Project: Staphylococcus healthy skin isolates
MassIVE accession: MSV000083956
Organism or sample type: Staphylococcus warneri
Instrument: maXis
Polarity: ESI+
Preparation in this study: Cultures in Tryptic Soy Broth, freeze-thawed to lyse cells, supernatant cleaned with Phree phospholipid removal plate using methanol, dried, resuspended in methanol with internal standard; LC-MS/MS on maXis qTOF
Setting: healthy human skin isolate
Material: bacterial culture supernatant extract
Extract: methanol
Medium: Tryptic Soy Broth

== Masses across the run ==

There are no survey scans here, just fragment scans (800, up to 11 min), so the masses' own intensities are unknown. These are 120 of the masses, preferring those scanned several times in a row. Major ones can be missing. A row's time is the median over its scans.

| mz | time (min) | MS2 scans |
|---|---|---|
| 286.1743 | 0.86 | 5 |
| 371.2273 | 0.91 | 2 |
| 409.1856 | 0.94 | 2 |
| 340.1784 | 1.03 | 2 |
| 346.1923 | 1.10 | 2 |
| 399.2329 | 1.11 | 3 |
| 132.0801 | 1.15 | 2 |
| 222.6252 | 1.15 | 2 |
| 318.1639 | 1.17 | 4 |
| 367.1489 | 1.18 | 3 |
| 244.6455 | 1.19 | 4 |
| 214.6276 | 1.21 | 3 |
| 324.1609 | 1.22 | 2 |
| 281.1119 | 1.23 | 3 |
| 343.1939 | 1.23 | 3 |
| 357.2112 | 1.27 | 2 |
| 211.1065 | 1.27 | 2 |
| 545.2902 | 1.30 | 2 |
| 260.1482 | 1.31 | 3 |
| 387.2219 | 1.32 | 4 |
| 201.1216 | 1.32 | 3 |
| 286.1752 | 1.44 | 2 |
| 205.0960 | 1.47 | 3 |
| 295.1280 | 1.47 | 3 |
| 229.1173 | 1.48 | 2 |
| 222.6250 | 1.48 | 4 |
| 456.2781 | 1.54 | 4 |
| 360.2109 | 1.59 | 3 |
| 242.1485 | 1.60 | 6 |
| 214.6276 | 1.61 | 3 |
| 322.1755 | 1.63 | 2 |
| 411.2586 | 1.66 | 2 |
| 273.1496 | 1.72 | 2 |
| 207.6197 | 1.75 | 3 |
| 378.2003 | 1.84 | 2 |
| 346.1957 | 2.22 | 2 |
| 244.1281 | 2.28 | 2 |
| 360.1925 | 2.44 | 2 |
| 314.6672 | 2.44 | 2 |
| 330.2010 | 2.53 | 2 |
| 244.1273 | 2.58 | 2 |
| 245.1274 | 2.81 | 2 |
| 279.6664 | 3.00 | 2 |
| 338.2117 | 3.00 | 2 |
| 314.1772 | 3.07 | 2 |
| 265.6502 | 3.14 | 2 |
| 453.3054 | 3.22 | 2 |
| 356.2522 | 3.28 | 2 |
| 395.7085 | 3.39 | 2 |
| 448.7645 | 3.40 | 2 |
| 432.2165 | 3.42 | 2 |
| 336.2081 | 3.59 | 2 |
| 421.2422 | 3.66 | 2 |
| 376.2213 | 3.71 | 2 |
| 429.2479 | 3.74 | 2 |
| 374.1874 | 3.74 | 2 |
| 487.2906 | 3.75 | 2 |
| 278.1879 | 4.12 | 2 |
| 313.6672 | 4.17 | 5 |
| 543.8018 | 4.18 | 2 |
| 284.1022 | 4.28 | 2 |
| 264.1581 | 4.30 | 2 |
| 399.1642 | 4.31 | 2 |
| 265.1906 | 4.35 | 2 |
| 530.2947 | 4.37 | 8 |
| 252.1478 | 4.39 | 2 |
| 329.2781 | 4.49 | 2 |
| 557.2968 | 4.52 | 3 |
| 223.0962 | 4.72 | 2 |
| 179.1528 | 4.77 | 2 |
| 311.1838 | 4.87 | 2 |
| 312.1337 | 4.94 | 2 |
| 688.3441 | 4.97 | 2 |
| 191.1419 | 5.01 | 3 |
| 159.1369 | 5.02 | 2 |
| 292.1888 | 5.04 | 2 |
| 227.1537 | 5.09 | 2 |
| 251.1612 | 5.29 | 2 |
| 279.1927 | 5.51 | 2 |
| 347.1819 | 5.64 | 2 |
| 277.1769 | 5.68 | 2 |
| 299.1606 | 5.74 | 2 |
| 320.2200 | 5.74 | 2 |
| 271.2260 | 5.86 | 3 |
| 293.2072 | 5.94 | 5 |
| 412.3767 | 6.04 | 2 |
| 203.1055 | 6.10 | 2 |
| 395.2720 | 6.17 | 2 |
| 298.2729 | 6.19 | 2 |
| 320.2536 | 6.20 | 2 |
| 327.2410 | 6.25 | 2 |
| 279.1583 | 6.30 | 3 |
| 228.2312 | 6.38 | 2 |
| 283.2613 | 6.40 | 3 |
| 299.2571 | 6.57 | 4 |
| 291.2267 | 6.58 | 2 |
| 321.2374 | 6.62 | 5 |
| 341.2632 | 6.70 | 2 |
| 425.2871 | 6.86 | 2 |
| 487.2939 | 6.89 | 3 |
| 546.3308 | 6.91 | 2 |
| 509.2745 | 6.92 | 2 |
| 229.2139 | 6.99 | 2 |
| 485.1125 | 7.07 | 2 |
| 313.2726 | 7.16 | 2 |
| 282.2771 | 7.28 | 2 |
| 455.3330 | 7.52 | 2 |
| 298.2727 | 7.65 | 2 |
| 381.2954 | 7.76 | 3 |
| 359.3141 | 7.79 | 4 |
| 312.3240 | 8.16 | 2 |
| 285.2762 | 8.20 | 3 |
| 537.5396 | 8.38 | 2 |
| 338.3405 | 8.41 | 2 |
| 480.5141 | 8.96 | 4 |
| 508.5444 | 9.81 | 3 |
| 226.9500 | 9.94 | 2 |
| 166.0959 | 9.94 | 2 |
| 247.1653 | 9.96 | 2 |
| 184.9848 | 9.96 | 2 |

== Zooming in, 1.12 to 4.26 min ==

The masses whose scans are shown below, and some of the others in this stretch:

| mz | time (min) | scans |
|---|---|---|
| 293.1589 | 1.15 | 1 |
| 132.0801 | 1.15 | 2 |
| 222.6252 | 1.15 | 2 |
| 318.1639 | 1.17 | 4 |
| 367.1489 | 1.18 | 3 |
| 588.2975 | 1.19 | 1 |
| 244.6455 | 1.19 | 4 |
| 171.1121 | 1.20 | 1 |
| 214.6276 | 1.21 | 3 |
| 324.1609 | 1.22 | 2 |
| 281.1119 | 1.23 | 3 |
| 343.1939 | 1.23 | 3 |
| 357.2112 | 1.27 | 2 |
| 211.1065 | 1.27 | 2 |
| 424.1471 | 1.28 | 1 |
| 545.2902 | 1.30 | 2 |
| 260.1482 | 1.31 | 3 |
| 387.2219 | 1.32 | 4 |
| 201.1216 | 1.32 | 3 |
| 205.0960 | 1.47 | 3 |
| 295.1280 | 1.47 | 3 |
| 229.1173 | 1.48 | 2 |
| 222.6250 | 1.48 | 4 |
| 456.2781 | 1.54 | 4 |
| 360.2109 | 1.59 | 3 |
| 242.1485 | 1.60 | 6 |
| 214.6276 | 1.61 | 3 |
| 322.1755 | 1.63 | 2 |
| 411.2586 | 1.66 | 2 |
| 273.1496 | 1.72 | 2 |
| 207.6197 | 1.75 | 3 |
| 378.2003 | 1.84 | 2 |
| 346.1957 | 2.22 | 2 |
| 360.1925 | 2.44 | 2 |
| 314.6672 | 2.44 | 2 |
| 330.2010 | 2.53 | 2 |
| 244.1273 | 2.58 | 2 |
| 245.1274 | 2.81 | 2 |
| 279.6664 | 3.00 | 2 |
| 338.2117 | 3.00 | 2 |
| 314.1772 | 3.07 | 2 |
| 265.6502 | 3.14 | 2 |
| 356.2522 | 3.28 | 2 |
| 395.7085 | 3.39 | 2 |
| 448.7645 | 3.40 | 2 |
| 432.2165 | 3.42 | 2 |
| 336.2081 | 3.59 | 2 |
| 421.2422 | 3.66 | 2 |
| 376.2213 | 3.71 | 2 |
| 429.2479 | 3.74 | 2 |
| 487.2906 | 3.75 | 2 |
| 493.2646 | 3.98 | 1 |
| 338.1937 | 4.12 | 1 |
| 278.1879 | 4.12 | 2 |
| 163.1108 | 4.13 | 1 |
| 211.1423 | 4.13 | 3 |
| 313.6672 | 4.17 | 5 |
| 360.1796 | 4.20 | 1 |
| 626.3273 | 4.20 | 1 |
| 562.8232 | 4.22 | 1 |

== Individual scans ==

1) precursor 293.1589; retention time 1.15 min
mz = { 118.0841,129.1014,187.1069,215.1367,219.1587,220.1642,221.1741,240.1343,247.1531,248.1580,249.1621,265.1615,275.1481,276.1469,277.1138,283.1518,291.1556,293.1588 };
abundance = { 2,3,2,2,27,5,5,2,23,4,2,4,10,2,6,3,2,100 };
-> Best ion formula, uncertain: C14H21N4O3+.
Peaks: 129.1014 C6H13N2O+; 187.1069 C8H15N2O3+; 215.1367 C10H19N2O3+ (loss of C4H2N2); 219.1587 C12H19N4+ (loss of C2H2O3); 221.1741 C12H21N4+ (loss of C2O3); 240.1343 C11H18N3O3+ (loss of C3H3N); 247.1531 C13H19N4O+ (loss of CH2O2); 275.1481 C14H19N4O2+ (loss of H2O); 293.1588 precursor

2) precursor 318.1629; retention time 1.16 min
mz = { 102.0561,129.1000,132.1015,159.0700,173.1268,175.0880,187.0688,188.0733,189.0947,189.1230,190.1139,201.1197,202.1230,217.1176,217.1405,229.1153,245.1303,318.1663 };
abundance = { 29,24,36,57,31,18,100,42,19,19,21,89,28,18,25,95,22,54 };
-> Best ion formula, uncertain: C13H24N3O6+. A better scan would help confirm this.

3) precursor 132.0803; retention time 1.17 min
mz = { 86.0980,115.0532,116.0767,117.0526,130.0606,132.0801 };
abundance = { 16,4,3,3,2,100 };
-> Best ion formula, uncertain: C9H10N+.

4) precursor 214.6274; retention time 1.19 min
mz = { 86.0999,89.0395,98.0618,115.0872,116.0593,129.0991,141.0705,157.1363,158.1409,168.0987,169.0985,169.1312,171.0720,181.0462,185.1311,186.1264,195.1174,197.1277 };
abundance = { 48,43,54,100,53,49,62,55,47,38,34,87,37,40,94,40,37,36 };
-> No confident formula. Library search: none.

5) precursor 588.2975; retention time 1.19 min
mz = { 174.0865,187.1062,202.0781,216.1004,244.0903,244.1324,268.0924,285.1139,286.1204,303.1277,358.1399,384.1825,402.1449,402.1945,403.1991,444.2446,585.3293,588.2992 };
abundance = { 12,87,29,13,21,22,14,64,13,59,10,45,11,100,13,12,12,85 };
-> Best ion formula, uncertain: C24H42N7O10+.
Peaks: 174.0865 C6H12N3O3+; 187.1062 C8H15N2O3+; 588.2992 precursor

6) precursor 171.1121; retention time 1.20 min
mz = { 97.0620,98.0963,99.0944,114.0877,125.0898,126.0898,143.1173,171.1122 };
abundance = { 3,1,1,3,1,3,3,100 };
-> Likely formula C8H14N2O2 ([M+H]+, ion C8H15N2O2+).

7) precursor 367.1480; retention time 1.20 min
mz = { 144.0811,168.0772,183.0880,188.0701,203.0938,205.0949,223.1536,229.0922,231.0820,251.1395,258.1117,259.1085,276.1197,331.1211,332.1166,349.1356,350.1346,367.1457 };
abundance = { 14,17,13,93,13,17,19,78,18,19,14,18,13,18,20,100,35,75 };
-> Likely formula C17H22N2O7 ([M+H]+, ion C17H23N2O7+). A better scan would help confirm this.
Peaks: 144.0811 C10H10N+; 188.0701 C11H10NO2+; 251.1395 C13H19N2O3+; 258.1117 C15H16NO3+; 259.1085 C14H15N2O3+; 349.1356 C17H21N2O6+ (loss of H2O); 367.1457 precursor

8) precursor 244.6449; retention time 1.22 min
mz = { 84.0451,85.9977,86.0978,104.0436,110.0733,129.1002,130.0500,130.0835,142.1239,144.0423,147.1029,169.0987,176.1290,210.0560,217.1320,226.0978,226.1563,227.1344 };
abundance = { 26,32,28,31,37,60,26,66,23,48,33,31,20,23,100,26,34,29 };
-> No confident formula. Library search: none.

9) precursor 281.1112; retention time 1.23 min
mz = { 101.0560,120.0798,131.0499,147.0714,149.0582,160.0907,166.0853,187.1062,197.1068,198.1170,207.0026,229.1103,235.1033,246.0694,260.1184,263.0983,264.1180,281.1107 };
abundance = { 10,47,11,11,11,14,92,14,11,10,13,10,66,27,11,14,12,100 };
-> [M+H]+ of C13H16N2O5; a weak lead is Asp-Phe, NC(CC(=O)O)C(=O)NC(Cc1ccccc1)C(=O)O or something close to it.

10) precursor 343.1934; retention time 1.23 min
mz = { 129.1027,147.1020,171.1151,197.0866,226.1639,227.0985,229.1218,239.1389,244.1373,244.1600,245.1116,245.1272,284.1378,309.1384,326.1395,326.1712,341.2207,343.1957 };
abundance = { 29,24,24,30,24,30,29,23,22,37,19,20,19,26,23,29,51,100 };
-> Best ion formula, uncertain: C15H27N4O5+. A better scan would help confirm this.
Peaks: 129.1027 C6H13N2O+; 147.1020 C7H15O3+; 171.1151 C13H15+; 197.0866 C4H13N4O5+; 239.1389 C12H19N2O3+; 245.1116 C10H17N2O5+ (loss of C5H10N2); 245.1272 C14H17N2O2+; 326.1712 C15H24N3O5+ (loss of NH3); 343.1957 precursor

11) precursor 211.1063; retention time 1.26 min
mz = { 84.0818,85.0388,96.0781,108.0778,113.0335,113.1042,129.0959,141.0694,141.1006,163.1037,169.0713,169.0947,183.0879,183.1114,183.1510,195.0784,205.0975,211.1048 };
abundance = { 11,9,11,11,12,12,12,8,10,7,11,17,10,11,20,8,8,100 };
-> Best ion formula, uncertain: C10H15N2O3+. A better scan would help confirm this.

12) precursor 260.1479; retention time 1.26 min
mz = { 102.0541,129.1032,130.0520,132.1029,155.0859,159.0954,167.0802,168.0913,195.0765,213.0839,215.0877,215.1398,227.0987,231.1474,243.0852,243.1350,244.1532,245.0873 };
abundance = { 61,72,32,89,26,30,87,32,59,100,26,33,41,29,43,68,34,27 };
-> Best ion formula, uncertain: C12H22NO5+. A better scan would help confirm this. Some main peaks are unassigned, so the spectrum may be mixed.

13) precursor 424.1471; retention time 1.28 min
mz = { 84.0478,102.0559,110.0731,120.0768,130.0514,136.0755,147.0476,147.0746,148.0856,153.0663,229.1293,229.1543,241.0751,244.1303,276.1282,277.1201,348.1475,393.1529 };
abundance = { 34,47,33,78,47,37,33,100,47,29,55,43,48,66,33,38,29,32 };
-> Fragments with one fitting formula: 147.0746 C5H11N2O3+, 102.0559 C4H8NO2+. No confident formula. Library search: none.

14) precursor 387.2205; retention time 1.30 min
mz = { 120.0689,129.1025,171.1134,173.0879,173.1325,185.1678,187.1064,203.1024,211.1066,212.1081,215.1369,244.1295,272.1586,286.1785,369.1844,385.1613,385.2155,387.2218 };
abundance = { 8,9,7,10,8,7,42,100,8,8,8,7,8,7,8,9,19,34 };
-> Best ion formula, uncertain: C17H31N4O6+. A better scan would help confirm this.
Peaks: 129.1025 C6H13N2O+; 171.1134 C8H15N2O2+; 173.1325 C13H17+; 187.1064 C8H15N2O3+; 203.1024 C8H15N2O4+; 211.1066 C10H15N2O3+; 212.1081 C14H14NO+; 215.1369 C10H19N2O3+; 244.1295 C10H18N3O4+; 272.1586 C12H22N3O4+

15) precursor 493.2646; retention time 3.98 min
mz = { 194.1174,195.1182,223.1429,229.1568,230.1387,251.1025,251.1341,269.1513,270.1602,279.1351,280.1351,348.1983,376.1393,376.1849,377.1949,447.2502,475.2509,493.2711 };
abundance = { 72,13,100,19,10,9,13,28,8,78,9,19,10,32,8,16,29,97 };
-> Likely formula C24H36N4O7 ([M+H]+, ion C24H37N4O7+).
Peaks: 194.1174 C11H16NO2+; 223.1429 C12H19N2O2+; 230.1387 C11H20NO4+; 251.1025 C12H15N2O4+; 251.1341 C8H19N4O5+; 270.1602 C16H20N3O+; 279.1351 C14H19N2O4+; 376.1393 C19H22NO7+; 376.1849 C19H26N3O5+; 475.2509 C24H35N4O6+ (loss of H2O)

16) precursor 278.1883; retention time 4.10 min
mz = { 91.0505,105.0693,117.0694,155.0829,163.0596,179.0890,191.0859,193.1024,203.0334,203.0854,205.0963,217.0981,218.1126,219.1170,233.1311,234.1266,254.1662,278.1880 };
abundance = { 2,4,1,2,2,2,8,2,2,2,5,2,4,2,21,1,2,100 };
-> The ion is C20H24N+. A better scan would help confirm this.
Peaks: 105.0693 C8H9+; 117.0694 C9H9+; 191.0859 C15H11+ (loss of C5H13N); 193.1024 C15H13+ (loss of C5H11N); 219.1170 C17H15+ (loss of C3H9N); 233.1311 C18H17+ (loss of C2H7N); 234.1266 C17H16N+ (loss of C3H8); 278.1880 precursor

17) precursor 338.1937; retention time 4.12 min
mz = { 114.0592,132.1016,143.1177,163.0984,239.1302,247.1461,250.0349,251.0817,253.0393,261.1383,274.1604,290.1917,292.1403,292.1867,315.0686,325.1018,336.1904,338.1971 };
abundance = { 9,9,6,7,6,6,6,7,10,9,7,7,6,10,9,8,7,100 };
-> Best ion formula, uncertain: C18H28NO5+. A better scan would help confirm this.

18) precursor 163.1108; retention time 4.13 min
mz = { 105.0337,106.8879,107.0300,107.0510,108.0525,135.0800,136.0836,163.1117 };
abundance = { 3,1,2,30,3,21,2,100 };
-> The ion is C11H15O+. A better scan would help confirm this.

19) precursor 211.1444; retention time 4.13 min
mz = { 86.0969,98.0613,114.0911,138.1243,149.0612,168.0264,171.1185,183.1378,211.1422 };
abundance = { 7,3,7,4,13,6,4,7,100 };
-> Best ion formula, uncertain: C11H19N2O2+.

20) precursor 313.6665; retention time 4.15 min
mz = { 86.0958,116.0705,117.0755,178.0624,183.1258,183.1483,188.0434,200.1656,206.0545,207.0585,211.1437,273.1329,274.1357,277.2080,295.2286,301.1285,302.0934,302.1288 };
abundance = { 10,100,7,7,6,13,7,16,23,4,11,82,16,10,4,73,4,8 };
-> Fragments with one fitting formula: 86.0958 C5H12N+. No confident formula. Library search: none.

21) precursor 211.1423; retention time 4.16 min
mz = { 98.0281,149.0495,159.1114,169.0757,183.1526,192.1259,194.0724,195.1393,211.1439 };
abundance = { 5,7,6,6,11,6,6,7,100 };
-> Best ion formula, uncertain: C11H19N2O2+. A better scan would help confirm this.

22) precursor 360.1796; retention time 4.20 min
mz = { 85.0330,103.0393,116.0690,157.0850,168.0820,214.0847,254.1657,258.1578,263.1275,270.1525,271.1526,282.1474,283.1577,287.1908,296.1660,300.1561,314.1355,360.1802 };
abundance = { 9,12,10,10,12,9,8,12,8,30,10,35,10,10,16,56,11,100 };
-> Best ion formula, uncertain: C20H26NO5+. A better scan would help confirm this.
Peaks: 103.0393 C4H7O3+; 116.0690 C5H10NO2+; 157.0850 C8H13O3+; 168.0820 C12H10N+; 214.0847 C13H12NO2+; 263.1275 C15H19O4+ (loss of C5H7NO); 271.1526 C14H23O5+ (loss of C6H3N); 282.1474 C18H20NO2+ (loss of C2H6O3); 296.1660 C19H22NO2+ (loss of CH2O2 + H2O); 300.1561 C18H22NO3+ (loss of C2H4O2); 314.1355 C18H20NO4+ (loss of C2H6O); 360.1802 precursor

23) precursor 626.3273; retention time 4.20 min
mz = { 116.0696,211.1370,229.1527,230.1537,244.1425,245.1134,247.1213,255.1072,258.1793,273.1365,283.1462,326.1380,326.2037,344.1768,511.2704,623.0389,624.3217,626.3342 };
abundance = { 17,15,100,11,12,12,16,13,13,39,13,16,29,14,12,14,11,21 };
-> Likely formula C31H43N7O7 ([M+H]+, ion C31H44N7O7+). A better scan would help confirm this.
Peaks: 229.1527 C11H21N2O3+; 258.1793 C12H24N3O3+; 344.1768 C22H22N3O+; 626.3342 precursor

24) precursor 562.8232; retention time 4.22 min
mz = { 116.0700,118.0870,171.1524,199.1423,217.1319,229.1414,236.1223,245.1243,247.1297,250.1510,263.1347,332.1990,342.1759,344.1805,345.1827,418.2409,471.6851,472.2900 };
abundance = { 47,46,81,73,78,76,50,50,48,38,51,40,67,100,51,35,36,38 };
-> Fragments with one fitting formula: 118.0870 C5H12NO2+, 116.0700 C5H10NO2+. No confident formula. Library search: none.

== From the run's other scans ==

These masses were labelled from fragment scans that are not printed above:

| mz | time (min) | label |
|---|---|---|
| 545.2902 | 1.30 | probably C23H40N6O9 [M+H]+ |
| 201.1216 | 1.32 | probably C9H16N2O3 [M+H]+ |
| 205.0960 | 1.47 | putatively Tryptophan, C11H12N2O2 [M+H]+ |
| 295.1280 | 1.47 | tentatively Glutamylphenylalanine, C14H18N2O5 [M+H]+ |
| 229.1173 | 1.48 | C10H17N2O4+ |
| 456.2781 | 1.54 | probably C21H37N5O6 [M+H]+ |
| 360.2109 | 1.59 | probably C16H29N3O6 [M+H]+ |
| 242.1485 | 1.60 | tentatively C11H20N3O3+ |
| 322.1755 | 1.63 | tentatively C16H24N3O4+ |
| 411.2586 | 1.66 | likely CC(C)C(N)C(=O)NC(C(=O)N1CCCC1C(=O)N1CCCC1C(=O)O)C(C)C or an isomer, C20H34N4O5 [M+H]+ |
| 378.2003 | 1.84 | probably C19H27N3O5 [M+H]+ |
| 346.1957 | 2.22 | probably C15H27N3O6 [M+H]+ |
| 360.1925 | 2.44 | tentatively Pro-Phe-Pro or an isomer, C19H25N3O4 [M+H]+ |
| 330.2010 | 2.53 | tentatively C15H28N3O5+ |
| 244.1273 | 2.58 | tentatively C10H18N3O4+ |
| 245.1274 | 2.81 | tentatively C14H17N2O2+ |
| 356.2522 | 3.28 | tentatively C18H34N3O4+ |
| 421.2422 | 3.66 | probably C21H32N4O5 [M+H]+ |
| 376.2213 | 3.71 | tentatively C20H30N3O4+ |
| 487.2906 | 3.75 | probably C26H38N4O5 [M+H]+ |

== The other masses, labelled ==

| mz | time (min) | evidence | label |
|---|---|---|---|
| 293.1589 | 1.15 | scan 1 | tentatively C14H21N4O3+ |
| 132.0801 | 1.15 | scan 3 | tentatively C9H10N+ |
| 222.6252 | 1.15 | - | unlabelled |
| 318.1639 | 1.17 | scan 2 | tentatively C13H24N3O6+ |
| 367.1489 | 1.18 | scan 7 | probably C17H22N2O7 [M+H]+ |
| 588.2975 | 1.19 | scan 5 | tentatively C24H42N7O10+ |
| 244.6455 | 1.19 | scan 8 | unlabelled |
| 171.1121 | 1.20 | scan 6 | probably C8H14N2O2 [M+H]+ |
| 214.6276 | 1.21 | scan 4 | unlabelled |
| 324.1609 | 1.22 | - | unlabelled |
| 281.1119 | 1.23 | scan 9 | tentatively Asp-Phe or an isomer, C13H16N2O5 [M+H]+ |
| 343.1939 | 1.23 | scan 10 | tentatively C15H27N4O5+ |
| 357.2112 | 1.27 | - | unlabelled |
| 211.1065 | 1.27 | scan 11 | tentatively C10H15N2O3+ |
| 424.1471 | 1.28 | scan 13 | unlabelled |
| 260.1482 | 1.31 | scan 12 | tentatively C12H22NO5+ (the spectrum may be mixed) |
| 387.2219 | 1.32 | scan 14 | tentatively C17H31N4O6+ |
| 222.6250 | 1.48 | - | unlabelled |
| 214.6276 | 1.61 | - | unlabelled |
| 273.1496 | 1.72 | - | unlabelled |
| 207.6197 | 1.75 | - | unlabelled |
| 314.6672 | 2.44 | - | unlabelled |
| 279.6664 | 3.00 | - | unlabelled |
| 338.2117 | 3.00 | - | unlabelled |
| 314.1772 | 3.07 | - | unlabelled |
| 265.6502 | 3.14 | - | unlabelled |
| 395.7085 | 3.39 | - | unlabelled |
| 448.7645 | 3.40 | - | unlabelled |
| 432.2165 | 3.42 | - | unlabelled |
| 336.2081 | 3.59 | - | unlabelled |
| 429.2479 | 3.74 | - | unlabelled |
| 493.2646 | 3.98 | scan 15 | probably C24H36N4O7 [M+H]+ |
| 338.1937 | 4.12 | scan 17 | tentatively C18H28NO5+ |
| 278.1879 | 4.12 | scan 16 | probably C20H24N+ |
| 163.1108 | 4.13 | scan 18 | probably C11H15O+ |
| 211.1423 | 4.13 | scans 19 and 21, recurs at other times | tentatively C11H19N2O2+ (perhaps background, or a peak's tail) |
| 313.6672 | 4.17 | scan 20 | unlabelled |
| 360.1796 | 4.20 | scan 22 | tentatively C20H26NO5+ |
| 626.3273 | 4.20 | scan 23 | probably C31H43N7O7 [M+H]+ |
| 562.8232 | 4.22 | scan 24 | unlabelled |